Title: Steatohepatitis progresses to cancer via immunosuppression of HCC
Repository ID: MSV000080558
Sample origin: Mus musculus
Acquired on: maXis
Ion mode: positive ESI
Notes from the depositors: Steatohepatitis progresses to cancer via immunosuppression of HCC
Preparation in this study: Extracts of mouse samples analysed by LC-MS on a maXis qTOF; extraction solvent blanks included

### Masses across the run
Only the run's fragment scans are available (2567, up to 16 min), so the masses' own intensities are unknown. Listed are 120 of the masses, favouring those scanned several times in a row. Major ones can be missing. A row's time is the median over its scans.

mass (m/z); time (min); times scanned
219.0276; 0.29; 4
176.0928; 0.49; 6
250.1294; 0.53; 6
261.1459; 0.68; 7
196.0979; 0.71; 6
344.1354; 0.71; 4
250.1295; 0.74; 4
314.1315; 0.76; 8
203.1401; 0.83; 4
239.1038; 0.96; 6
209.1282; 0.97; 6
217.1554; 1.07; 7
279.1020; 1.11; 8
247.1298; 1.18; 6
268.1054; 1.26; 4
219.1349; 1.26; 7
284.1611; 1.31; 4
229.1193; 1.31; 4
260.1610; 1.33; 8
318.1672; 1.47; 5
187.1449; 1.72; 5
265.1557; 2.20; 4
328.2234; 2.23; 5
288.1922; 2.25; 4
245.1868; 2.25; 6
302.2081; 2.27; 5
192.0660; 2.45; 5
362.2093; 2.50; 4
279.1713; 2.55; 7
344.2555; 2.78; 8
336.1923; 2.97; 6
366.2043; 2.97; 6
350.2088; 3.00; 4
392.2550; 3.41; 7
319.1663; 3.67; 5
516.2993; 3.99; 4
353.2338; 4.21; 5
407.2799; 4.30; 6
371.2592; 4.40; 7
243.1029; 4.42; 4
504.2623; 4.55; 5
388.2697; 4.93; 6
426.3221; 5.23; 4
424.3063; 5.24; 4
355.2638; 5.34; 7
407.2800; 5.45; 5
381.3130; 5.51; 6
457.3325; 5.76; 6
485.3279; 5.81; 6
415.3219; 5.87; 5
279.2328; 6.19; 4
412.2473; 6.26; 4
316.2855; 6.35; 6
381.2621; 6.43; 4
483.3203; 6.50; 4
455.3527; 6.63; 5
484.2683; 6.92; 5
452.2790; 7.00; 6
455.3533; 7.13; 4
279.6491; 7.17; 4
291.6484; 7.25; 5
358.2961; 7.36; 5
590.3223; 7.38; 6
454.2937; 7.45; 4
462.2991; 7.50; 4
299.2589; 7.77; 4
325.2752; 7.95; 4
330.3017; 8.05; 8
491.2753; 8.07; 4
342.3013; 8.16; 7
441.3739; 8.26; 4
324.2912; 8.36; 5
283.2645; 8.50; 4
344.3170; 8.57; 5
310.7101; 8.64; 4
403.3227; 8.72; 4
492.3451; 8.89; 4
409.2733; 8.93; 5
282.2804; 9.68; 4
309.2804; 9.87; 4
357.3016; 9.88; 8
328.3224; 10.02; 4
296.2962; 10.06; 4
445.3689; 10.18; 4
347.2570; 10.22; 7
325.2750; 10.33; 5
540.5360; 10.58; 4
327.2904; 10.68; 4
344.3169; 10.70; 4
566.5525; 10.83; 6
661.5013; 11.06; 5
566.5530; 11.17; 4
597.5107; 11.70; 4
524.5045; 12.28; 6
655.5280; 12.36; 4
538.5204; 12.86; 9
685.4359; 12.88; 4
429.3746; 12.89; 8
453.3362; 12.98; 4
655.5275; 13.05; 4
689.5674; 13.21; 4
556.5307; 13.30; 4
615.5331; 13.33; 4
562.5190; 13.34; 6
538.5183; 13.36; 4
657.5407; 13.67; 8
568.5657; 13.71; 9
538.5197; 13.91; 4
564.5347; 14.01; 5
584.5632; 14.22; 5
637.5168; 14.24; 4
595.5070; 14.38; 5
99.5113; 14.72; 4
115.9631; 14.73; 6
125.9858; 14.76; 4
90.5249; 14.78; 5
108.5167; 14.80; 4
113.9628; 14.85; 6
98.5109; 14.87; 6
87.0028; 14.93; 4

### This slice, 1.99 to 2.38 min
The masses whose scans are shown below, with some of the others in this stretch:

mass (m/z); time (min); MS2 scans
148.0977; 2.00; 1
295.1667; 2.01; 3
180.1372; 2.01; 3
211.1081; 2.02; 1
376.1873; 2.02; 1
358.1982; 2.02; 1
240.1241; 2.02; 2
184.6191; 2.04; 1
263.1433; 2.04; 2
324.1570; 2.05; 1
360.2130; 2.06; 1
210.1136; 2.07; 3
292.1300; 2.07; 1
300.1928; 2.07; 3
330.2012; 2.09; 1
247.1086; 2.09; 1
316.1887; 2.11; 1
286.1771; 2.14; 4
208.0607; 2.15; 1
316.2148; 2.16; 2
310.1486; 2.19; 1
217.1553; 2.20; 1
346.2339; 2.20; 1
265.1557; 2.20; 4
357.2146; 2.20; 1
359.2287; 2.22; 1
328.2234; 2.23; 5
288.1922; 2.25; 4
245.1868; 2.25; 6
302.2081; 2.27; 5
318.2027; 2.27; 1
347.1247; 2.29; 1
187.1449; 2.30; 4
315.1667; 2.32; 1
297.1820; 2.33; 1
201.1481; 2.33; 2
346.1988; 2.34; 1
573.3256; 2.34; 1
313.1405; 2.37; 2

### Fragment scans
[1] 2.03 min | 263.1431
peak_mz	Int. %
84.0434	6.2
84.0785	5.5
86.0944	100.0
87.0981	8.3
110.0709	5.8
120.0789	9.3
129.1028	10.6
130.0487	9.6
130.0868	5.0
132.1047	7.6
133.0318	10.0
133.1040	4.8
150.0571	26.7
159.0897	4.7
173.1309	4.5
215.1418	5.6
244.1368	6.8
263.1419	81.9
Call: Composition C11H23N2O3S+; not identified further. This scan alone may not settle the call.

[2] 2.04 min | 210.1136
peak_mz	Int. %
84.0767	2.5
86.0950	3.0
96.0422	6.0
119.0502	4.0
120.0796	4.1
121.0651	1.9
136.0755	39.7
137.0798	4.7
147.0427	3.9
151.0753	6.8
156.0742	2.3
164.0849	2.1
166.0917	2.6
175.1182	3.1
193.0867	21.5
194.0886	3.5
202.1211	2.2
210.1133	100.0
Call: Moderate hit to Tyrosine ethyl ester, C(N)(Cc1ccc(O)cc1)C(=O)OCC; C11H15NO3 as [M+H]+. The formula is firmer than the structure.
Peak assignments: 119.0502 = C8H7O+ (loss of C3H9NO2); 121.0651 = C8H9O+ (loss of C3H7NO2); 136.0755 = C8H10NO+ (loss of C3H6O2); 147.0427 = C9H7O2+; 151.0753 = C9H11O2+ (loss of C2H5NO); 193.0867 = C11H13O3+ (loss of NH3); 210.1133 = precursor

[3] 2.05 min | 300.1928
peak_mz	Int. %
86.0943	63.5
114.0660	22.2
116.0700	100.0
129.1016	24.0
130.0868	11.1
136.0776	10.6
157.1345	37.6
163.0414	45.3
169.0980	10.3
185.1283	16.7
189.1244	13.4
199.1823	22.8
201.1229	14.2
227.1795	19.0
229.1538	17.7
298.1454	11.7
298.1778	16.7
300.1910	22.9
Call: Likely formula C14H25N3O4 ([M+H]+, ion C14H26N3O4+).
Peak assignments: 114.0660 = C4H8N3O+; 116.0700 = C5H10NO2+; 129.1016 = C6H13N2O+; 130.0868 = C6H12NO2+; 157.1345 = C8H17N2O+; 169.0980 = C8H13N2O2+; 185.1283 = C9H17N2O2+; 189.1244 = C8H17N2O3+; 201.1229 = C9H17N2O3+ (loss of C5H9NO); 229.1538 = C11H21N2O3+ (loss of C3H5NO); 300.1910 = precursor

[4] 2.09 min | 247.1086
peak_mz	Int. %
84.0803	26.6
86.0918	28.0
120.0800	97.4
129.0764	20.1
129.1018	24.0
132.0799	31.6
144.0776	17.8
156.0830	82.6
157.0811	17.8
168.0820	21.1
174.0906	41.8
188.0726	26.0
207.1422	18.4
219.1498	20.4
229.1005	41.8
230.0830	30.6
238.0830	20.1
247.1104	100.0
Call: Small ions: 84.0803 C5H10N+. Often a marker: 84.0803 (lysine or pipecolate immonium); isomers are possible. No formula scored well. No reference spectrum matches.

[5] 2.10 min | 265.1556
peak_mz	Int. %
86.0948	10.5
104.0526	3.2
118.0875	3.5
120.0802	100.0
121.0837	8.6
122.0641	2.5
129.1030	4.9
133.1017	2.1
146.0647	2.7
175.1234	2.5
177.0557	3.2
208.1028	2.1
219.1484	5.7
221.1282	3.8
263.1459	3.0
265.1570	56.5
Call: [M+H]+ of C14H20N2O3; probably Phenylalanylvaline, CC(C)C(NC(=O)C(N)Cc1ccccc1)C(=O)O or a near isomer. Class: Carboxylic acids and derivatives.
Peak assignments: 120.0802 = C8H10N+; 129.1030 = C6H13N2O+; 219.1484 = C13H19N2O+ (loss of CH2O2); 265.1570 = precursor

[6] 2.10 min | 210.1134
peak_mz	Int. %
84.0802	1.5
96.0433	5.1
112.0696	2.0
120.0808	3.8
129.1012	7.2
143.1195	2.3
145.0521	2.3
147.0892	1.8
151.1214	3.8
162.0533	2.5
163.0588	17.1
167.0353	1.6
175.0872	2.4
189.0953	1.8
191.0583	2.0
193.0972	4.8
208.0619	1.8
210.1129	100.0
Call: Ion formula probably C11H16NO3+.

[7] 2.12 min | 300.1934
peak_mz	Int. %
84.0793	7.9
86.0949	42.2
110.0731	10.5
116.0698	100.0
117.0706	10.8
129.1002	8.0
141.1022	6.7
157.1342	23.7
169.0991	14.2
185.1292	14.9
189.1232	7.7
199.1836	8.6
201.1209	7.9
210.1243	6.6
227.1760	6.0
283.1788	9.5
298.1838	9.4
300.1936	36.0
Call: Likely formula C14H25N3O4 ([M+H]+, ion C14H26N3O4+). Class: Carboxylic acids and derivatives.
Peak assignments: 116.0698 = C5H10NO2+; 141.1022 = C7H13N2O+; 157.1342 = C8H17N2O+; 185.1292 = C9H17N2O2+; 189.1232 = C8H17N2O3+; 210.1243 = C10H16N3O2+ (loss of C4H10O2); 227.1760 = C12H23N2O2+ (loss of C2H3NO2); 300.1936 = precursor
Possible structures for C14H25N3O4 [M+H]+ (probability): Leu-Ala-Pro, CC(C)CC(N)C(=O)NC(C)C(=O)N1CCCC1C(=O)O (0.19); Ala-Leu-Pro, CC(C)CC(NC(=O)C(C)N)C(=O)N1CCCC1C(=O)O (0.14); Ile-Ala-Pro, CCC(C)C(N)C(=O)NC(C)C(=O)N1CCCC1C(=O)O (0.13); Ala-Ile-Pro, CCC(C)C(NC(=O)C(C)N)C(=O)N1CCCC1C(=O)O (0.10); something else (0.44)

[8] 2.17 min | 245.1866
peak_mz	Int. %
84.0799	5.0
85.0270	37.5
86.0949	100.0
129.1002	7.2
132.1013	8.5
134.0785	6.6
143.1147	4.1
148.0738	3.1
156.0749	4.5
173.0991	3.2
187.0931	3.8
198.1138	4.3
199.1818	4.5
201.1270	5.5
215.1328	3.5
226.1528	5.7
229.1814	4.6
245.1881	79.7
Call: Composition C12H25N2O3+; not identified further. This scan alone may not settle the call.

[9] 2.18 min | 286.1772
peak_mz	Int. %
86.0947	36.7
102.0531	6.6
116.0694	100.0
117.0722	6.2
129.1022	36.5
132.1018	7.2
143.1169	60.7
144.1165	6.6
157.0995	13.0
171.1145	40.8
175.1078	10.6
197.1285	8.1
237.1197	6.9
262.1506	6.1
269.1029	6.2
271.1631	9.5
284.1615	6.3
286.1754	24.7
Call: Likely formula C13H23N3O4 ([M+H]+, ion C13H24N3O4+). Class: Carboxylic acids and derivatives.
Peak assignments: 116.0694 = C5H10NO2+; 129.1022 = C6H13N2O+; 132.1018 = C6H14NO2+; 143.1169 = C7H15N2O+; 175.1078 = C7H15N2O3+; 197.1285 = C10H17N2O2+ (loss of C3H7NO2); 286.1754 = precursor
Possible structures for C13H23N3O4 [M+H]+ (probability): Gly-Leu-Pro, CC(C)CC(NC(=O)CN)C(=O)N1CCCC1C(=O)O (0.26); Gly-Ile-Pro, CCC(C)C(NC(=O)CN)C(=O)N1CCCC1C(=O)O (0.11); CC(C)CC(N)C(=O)NCC(=O)N1CCCC1C(=O)O (0.05); something else (0.58)

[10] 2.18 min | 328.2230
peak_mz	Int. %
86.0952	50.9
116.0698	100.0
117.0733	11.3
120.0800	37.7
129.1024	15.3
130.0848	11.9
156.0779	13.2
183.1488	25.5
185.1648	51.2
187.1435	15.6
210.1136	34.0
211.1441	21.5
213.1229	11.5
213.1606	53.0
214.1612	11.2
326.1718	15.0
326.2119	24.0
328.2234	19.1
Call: Likely formula C16H29N3O4 ([M+H]+, ion C16H30N3O4+).
Peak assignments: 86.0952 = C5H12N+; 116.0698 = C5H10NO2+; 120.0800 = C8H10N+; 129.1024 = C6H13N2O+; 130.0848 = C6H12NO2+; 183.1488 = C10H19N2O+; 185.1648 = C10H21N2O+; 187.1435 = C9H19N2O2+; 210.1136 = C11H16NO3+; 211.1441 = C11H19N2O2+; 213.1229 = C10H17N2O3+; 213.1606 = C11H21N2O2+; 328.2234 = precursor
Possible structures for C16H29N3O4 [M+H]+ (probability): Val-Leu-Pro, CC(C)CC(NC(=O)C(N)C(C)C)C(=O)N1CCCC1C(=O)O (0.04); Leu-Val-Pro, CC(C)CC(N)C(=O)NC(C(=O)N1CCCC1C(=O)O)C(C)C (0.04); Val-Ile-Pro, CCC(C)C(NC(=O)C(N)C(C)C)C(=O)N1CCCC1C(=O)O (0.03); Ile-Val-Pro, CCC(C)C(N)C(=O)NC(C(=O)N1CCCC1C(=O)O)C(C)C (0.03); something else (0.86)

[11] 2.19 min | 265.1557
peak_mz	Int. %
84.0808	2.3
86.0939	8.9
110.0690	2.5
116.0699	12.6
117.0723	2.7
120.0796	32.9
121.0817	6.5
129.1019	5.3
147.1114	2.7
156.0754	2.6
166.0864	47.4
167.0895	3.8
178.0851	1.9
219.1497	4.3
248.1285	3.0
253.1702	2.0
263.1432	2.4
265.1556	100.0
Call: Likely formula C14H20N2O3 ([M+H]+, ion C14H21N2O3+). Class: Carboxylic acids and derivatives.
Peak assignments: 84.0808 = C5H10N+; 116.0699 = C5H10NO2+; 120.0796 = C8H10N+; 129.1019 = C6H13N2O+; 147.1114 = C6H15N2O2+; 166.0864 = C9H12NO2+ (loss of C5H9NO); 178.0851 = C10H12NO2+ (loss of C4H9NO); 219.1497 = C13H19N2O+ (loss of CH2O2); 248.1285 = C14H18NO3+ (loss of NH3); 265.1556 = precursor

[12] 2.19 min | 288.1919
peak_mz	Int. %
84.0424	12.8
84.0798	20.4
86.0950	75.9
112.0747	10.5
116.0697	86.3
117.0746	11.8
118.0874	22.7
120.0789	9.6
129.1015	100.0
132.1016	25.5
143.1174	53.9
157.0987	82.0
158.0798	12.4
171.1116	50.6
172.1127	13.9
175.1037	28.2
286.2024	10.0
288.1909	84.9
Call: Ion formula probably C13H26N3O4+.
Peak assignments: 84.0798 = C5H10N+; 86.0950 = C5H12N+; 112.0747 = C6H10NO+; 116.0697 = C5H10NO2+; 118.0874 = C5H12NO2+; 129.1015 = C6H13N2O+; 132.1016 = C6H14NO2+; 143.1174 = C7H15N2O+; 158.0798 = C7H12NO3+; 171.1116 = C8H15N2O2+; 288.1909 = precursor
Possible structures for C13H25N3O4 [M+H]+ (probability): Gly-Ile-Val, CCC(C)C(NC(=O)CN)C(=O)NC(C(=O)O)C(C)C (0.13); Ile-Gly-Val, CCC(C)C(N)C(=O)NCC(=O)NC(C(=O)O)C(C)C (0.06); Gly-Val-Leu, CC(C)CC(NC(=O)C(NC(=O)CN)C(C)C)C(=O)O (0.05); Gly-Leu-Val, CC(C)CC(NC(=O)CN)C(=O)NC(C(=O)O)C(C)C (0.05); something else (0.71)

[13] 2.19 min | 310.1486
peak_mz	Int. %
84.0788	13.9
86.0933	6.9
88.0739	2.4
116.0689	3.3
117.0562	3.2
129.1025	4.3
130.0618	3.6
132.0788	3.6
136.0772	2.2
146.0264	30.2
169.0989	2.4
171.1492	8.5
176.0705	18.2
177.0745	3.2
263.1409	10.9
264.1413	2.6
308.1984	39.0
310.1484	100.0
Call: Ion formula probably C16H24NO3S+. This scan alone may not settle the call.

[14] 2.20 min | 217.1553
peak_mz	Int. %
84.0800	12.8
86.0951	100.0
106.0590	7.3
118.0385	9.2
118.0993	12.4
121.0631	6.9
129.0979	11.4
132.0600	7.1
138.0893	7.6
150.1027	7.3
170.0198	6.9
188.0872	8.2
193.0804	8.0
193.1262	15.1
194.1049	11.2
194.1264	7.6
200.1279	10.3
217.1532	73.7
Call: Ion formula probably C10H21N2O3+.
Peak assignments: 84.0800 = C5H10N+; 86.0951 = C5H12N+; 200.1279 = C10H18NO3+ (loss of NH3); 217.1532 = precursor

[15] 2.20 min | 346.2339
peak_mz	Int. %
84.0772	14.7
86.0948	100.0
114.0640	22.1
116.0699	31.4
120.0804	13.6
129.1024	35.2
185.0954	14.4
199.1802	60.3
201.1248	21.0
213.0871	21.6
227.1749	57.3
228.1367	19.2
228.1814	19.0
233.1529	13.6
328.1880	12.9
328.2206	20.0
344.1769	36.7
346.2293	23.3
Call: Likely formula C16H31N3O5 ([M+H]+, ion C16H32N3O5+).
Peak assignments: 116.0699 = C5H10NO2+; 120.0804 = C8H10N+; 129.1024 = C6H13N2O+; 185.0954 = C13H13O+; 199.1802 = C11H23N2O+; 201.1248 = C9H17N2O3+; 227.1749 = C12H23N2O2+; 228.1367 = C15H18NO+; 233.1529 = C15H21O2+; 328.2206 = C16H30N3O4+ (loss of H2O); 346.2293 = precursor

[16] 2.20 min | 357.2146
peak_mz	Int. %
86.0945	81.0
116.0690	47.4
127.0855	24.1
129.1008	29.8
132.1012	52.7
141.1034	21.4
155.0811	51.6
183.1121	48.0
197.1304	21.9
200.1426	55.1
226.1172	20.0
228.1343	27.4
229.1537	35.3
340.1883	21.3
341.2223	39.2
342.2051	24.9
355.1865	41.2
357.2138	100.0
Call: Ion formula probably C16H29N4O5+.
Peak assignments: 127.0855 = C6H11N2O+; 129.1008 = C6H13N2O+; 132.1012 = C6H14NO2+; 141.1034 = C7H13N2O+; 155.0811 = C7H11N2O2+; 183.1121 = C9H15N2O2+; 200.1426 = C14H18N+; 226.1172 = C10H16N3O3+; 228.1343 = C10H18N3O3+; 229.1537 = C11H21N2O3+; 340.1883 = C16H26N3O5+ (loss of NH3); 357.2138 = precursor
Possible structures for C16H28N4O5 [M+H]+ (probability): Gln-Ile-Pro, CCC(C)C(NC(=O)C(N)CCC(N)=O)C(=O)N1CCCC1C(=O)O (0.14); Gln-Leu-Pro, CC(C)CC(NC(=O)C(N)CCC(N)=O)C(=O)N1CCCC1C(=O)O (0.09); Leu-Gln-Pro, CC(C)CC(N)C(=O)NC(CCC(N)=O)C(=O)N1CCCC1C(=O)O (0.08); something else (0.69)

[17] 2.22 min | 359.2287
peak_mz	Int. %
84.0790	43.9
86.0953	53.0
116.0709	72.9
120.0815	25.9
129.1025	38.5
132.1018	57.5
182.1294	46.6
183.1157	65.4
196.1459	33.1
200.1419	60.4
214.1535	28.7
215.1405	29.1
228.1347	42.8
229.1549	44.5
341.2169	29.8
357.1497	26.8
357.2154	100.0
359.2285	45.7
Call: Likely formula C16H30N4O5 ([M+H]+, ion C16H31N4O5+). This scan alone may not settle the call.
Peak assignments: 86.0953 = C5H12N+; 116.0709 = C5H10NO2+; 120.0815 = C8H10N+; 129.1025 = C6H13N2O+; 132.1018 = C6H14NO2+; 182.1294 = C9H16N3O+; 183.1157 = C14H15+; 200.1419 = C14H18N+; 214.1535 = C10H20N3O2+; 215.1405 = C10H19N2O3+; 228.1347 = C10H18N3O3+; 229.1549 = C11H21N2O3+; 341.2169 = C16H29N4O4+ (loss of H2O); 359.2285 = precursor

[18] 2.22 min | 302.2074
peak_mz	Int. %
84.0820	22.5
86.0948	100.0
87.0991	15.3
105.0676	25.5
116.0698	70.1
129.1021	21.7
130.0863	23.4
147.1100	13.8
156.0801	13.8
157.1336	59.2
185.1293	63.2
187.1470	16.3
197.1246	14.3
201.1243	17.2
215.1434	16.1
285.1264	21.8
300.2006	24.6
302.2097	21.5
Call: Composition C14H28N3O4+; not identified further.
Peak assignments: 84.0820 = C5H10N+; 116.0698 = C5H10NO2+; 129.1021 = C6H13N2O+; 130.0863 = C6H12NO2+; 156.0801 = C11H10N+; 157.1336 = C8H17N2O+; 185.1293 = C9H17N2O2+; 201.1243 = C9H17N2O3+; 302.2097 = precursor
Possible structures for C14H27N3O4 [M+H]+ (probability): Leu-Ala-Val, CC(C)CC(N)C(=O)NC(C)C(=O)NC(C(=O)O)C(C)C (0.15); Ile-Gly-Ile, CCC(C)C(N)C(=O)NCC(=O)NC(C(=O)O)C(C)CC (0.07); Ala-Leu-Val, CC(C)CC(NC(=O)C(C)N)C(=O)NC(C(=O)O)C(C)C (0.06); Ala-Ile-Val, CCC(C)C(NC(=O)C(C)N)C(=O)NC(C(=O)O)C(C)C (0.06); Ile-Ala-Val, CCC(C)C(N)C(=O)NC(C)C(=O)NC(C(=O)O)C(C)C (0.06); something else (0.60)

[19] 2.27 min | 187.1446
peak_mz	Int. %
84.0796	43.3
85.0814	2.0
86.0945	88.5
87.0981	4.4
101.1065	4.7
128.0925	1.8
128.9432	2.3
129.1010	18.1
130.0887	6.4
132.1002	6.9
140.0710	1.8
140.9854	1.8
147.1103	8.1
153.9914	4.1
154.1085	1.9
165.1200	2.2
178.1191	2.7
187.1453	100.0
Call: Composition C9H19N2O2+; not identified further. This scan alone may not settle the call.

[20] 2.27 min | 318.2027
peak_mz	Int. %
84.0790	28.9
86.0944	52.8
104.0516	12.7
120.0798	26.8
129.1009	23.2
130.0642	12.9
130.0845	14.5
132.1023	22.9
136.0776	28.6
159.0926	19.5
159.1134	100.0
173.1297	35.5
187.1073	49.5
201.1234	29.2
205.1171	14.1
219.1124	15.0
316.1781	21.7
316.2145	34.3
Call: No formula scored well. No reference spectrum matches.

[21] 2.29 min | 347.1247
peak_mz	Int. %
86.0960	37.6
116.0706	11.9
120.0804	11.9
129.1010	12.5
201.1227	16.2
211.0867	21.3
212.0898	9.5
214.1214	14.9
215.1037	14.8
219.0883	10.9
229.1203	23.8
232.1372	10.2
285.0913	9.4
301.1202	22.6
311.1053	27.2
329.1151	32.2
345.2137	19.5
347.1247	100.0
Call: Ion formula probably C17H19N2O6+.
Peak assignments: 86.0960 = C5H12N+; 116.0706 = C5H10NO2+; 120.0804 = C8H10N+; 129.1010 = C6H13N2O+; 211.0867 = C13H11N2O+; 214.1214 = C14H16NO+; 215.1037 = C9H15N2O4+; 229.1203 = C15H17O2+; 301.1202 = C16H17N2O4+ (loss of CH2O2); 329.1151 = C17H17N2O5+ (loss of H2O); 347.1247 = precursor
Possible structures for C17H18N2O6 [M+H]+ (probability): Nifedipine, COC(=O)C1=C(C)NC(C)=C(C(=O)OC)C1c1ccccc1[N+](=O)[O-] (0.26); something else (0.74)

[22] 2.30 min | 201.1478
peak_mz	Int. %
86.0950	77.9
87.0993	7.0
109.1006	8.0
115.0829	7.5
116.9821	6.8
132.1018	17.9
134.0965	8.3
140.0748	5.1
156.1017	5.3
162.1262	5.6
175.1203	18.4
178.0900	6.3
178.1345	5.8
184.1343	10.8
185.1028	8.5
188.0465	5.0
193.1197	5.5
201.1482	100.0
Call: No formula scored well. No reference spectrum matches.

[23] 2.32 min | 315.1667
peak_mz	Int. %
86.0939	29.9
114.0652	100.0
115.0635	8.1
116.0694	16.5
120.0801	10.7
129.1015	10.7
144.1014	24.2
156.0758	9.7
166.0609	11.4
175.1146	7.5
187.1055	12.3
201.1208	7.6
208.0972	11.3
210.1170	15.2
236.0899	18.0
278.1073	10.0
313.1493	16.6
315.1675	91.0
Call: Small ions: 116.0694 C5H10NO2+, 114.0652 C4H8N3O+. Formula candidates: C13H23N4O5+, score 0.15. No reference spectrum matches.

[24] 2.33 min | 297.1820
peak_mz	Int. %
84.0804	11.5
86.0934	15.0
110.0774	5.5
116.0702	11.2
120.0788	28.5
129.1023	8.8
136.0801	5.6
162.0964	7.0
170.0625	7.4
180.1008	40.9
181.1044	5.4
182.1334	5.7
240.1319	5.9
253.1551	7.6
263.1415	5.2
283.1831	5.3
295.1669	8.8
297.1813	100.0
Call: Ion formula probably C15H25N2O4+.
Peak assignments: 84.0804 = C5H10N+; 116.0702 = C5H10NO2+; 129.1023 = C6H13N2O+; 180.1008 = C10H14NO2+; 253.1551 = C13H21N2O3+ (loss of C2H4O); 297.1813 = precursor

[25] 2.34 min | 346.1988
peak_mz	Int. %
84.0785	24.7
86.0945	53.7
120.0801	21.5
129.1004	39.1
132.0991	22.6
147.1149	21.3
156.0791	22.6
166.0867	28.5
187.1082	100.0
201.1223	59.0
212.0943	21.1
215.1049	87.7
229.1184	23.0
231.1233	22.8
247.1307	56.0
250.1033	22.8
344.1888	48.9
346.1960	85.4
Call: Ion formula probably C15H28N3O6+. This scan alone may not settle the call.
Peak assignments: 120.0801 = C8H10N+; 166.0867 = C9H12NO2+; 187.1082 = C8H15N2O3+; 201.1223 = C9H17N2O3+; 229.1184 = C10H17N2O4+; 231.1233 = C11H19O5+; 250.1033 = C8H16N3O6+ (loss of C7H12); 346.1960 = precursor
Possible structures for C15H27N3O6 [M+H]+ (probability): Leu-Asp-Val, CC(C)CC(N)C(=O)NC(CC(=O)O)C(=O)NC(C(=O)O)C(C)C (0.11); Ile-Asp-Val, CCC(C)C(N)C(=O)NC(CC(=O)O)C(=O)NC(C(=O)O)C(C)C (0.06); Asp-Ile-Val, CCC(C)C(NC(=O)C(N)CC(=O)O)C(=O)NC(C(=O)O)C(C)C (0.04); Val-Asp-Ile, CCC(C)C(NC(=O)C(CC(=O)O)NC(=O)C(N)C(C)C)C(=O)O (0.04); Asp-Leu-Val, CC(C)CC(NC(=O)C(N)CC(=O)O)C(=O)NC(C(=O)O)C(C)C (0.04); something else (0.71)

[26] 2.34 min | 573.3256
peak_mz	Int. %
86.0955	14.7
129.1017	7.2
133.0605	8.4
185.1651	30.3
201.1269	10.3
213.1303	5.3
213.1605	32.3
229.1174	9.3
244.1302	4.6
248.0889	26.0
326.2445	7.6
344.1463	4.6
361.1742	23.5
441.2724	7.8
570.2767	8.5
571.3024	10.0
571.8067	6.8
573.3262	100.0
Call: Ion formula probably C25H45N6O9+.
Peak assignments: 86.0955 = C5H12N+; 129.1017 = C6H13N2O+; 133.0605 = C4H9N2O3+; 185.1651 = C10H21N2O+; 201.1269 = C14H17O+; 213.1605 = C11H21N2O2+; 229.1174 = C10H17N2O4+; 326.2445 = C17H32N3O3+; 344.1463 = C14H22N3O7+; 361.1742 = C14H25N4O7+; 441.2724 = C21H37N4O6+; 573.3262 = precursor
Possible structures for C25H44N6O9 [M+H]+ (probability): CC(C)CC(N)C(=O)NC(CC(N)=O)C(=O)NC(C(=O)NC(CCC(=O)O)C(=O)NC(C(=O)O)C(C)C)C(C)C (0.05); CC(C)CC(N)C(=O)NC(C(=O)NC(C(=O)NC(CCC(N)=O)C(=O)NC(CC(=O)O)C(=O)O)C(C)C)C(C)C (0.03); CCC(C)C(N)C(=O)NC(C(=O)NCC(=O)NCC(=O)NC(C(=O)NC(CC(=O)O)C(=O)O)C(C)CC)C(C)C (0.03); something else (0.89)

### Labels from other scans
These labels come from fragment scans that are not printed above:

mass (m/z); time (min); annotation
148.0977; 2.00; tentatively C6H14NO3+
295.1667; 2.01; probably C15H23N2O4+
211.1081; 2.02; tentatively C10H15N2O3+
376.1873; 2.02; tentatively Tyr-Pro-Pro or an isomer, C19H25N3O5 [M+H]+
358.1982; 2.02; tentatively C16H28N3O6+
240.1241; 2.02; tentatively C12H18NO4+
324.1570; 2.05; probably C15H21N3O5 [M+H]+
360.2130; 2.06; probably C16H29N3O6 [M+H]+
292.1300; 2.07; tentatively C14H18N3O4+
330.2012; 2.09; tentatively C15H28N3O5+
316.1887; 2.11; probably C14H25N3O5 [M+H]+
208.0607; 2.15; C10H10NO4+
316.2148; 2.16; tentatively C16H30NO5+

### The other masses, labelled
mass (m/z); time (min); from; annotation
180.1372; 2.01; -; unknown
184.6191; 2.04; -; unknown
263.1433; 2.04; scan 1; probably C11H23N2O3S+
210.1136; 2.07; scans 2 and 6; tentatively Tyrosine ethyl ester or an isomer, C11H15NO3 [M+H]+
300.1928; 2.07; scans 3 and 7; probably C14H25N3O4 [M+H]+
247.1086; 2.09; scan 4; unknown
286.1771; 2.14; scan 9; probably C13H23N3O4 [M+H]+
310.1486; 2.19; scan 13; tentatively C16H24NO3S+
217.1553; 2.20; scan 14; tentatively C10H21N2O3+
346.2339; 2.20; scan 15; probably C16H31N3O5 [M+H]+
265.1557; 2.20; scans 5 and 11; likely Phenylalanylvaline or an isomer, C14H20N2O3 [M+H]+
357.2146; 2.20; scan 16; tentatively C16H29N4O5+
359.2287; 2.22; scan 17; probably C16H30N4O5 [M+H]+
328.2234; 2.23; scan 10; probably C16H29N3O4 [M+H]+
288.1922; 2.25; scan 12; tentatively C13H26N3O4+
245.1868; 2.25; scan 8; probably C12H25N2O3+
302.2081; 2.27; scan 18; C14H28N3O4+
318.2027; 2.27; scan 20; unknown
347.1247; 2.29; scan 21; tentatively C17H19N2O6+
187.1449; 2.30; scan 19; probably C9H19N2O2+
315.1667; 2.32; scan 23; unknown
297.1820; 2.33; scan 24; tentatively C15H25N2O4+
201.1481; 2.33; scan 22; unknown
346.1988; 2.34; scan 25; tentatively C15H28N3O6+
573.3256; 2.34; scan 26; tentatively C25H45N6O9+
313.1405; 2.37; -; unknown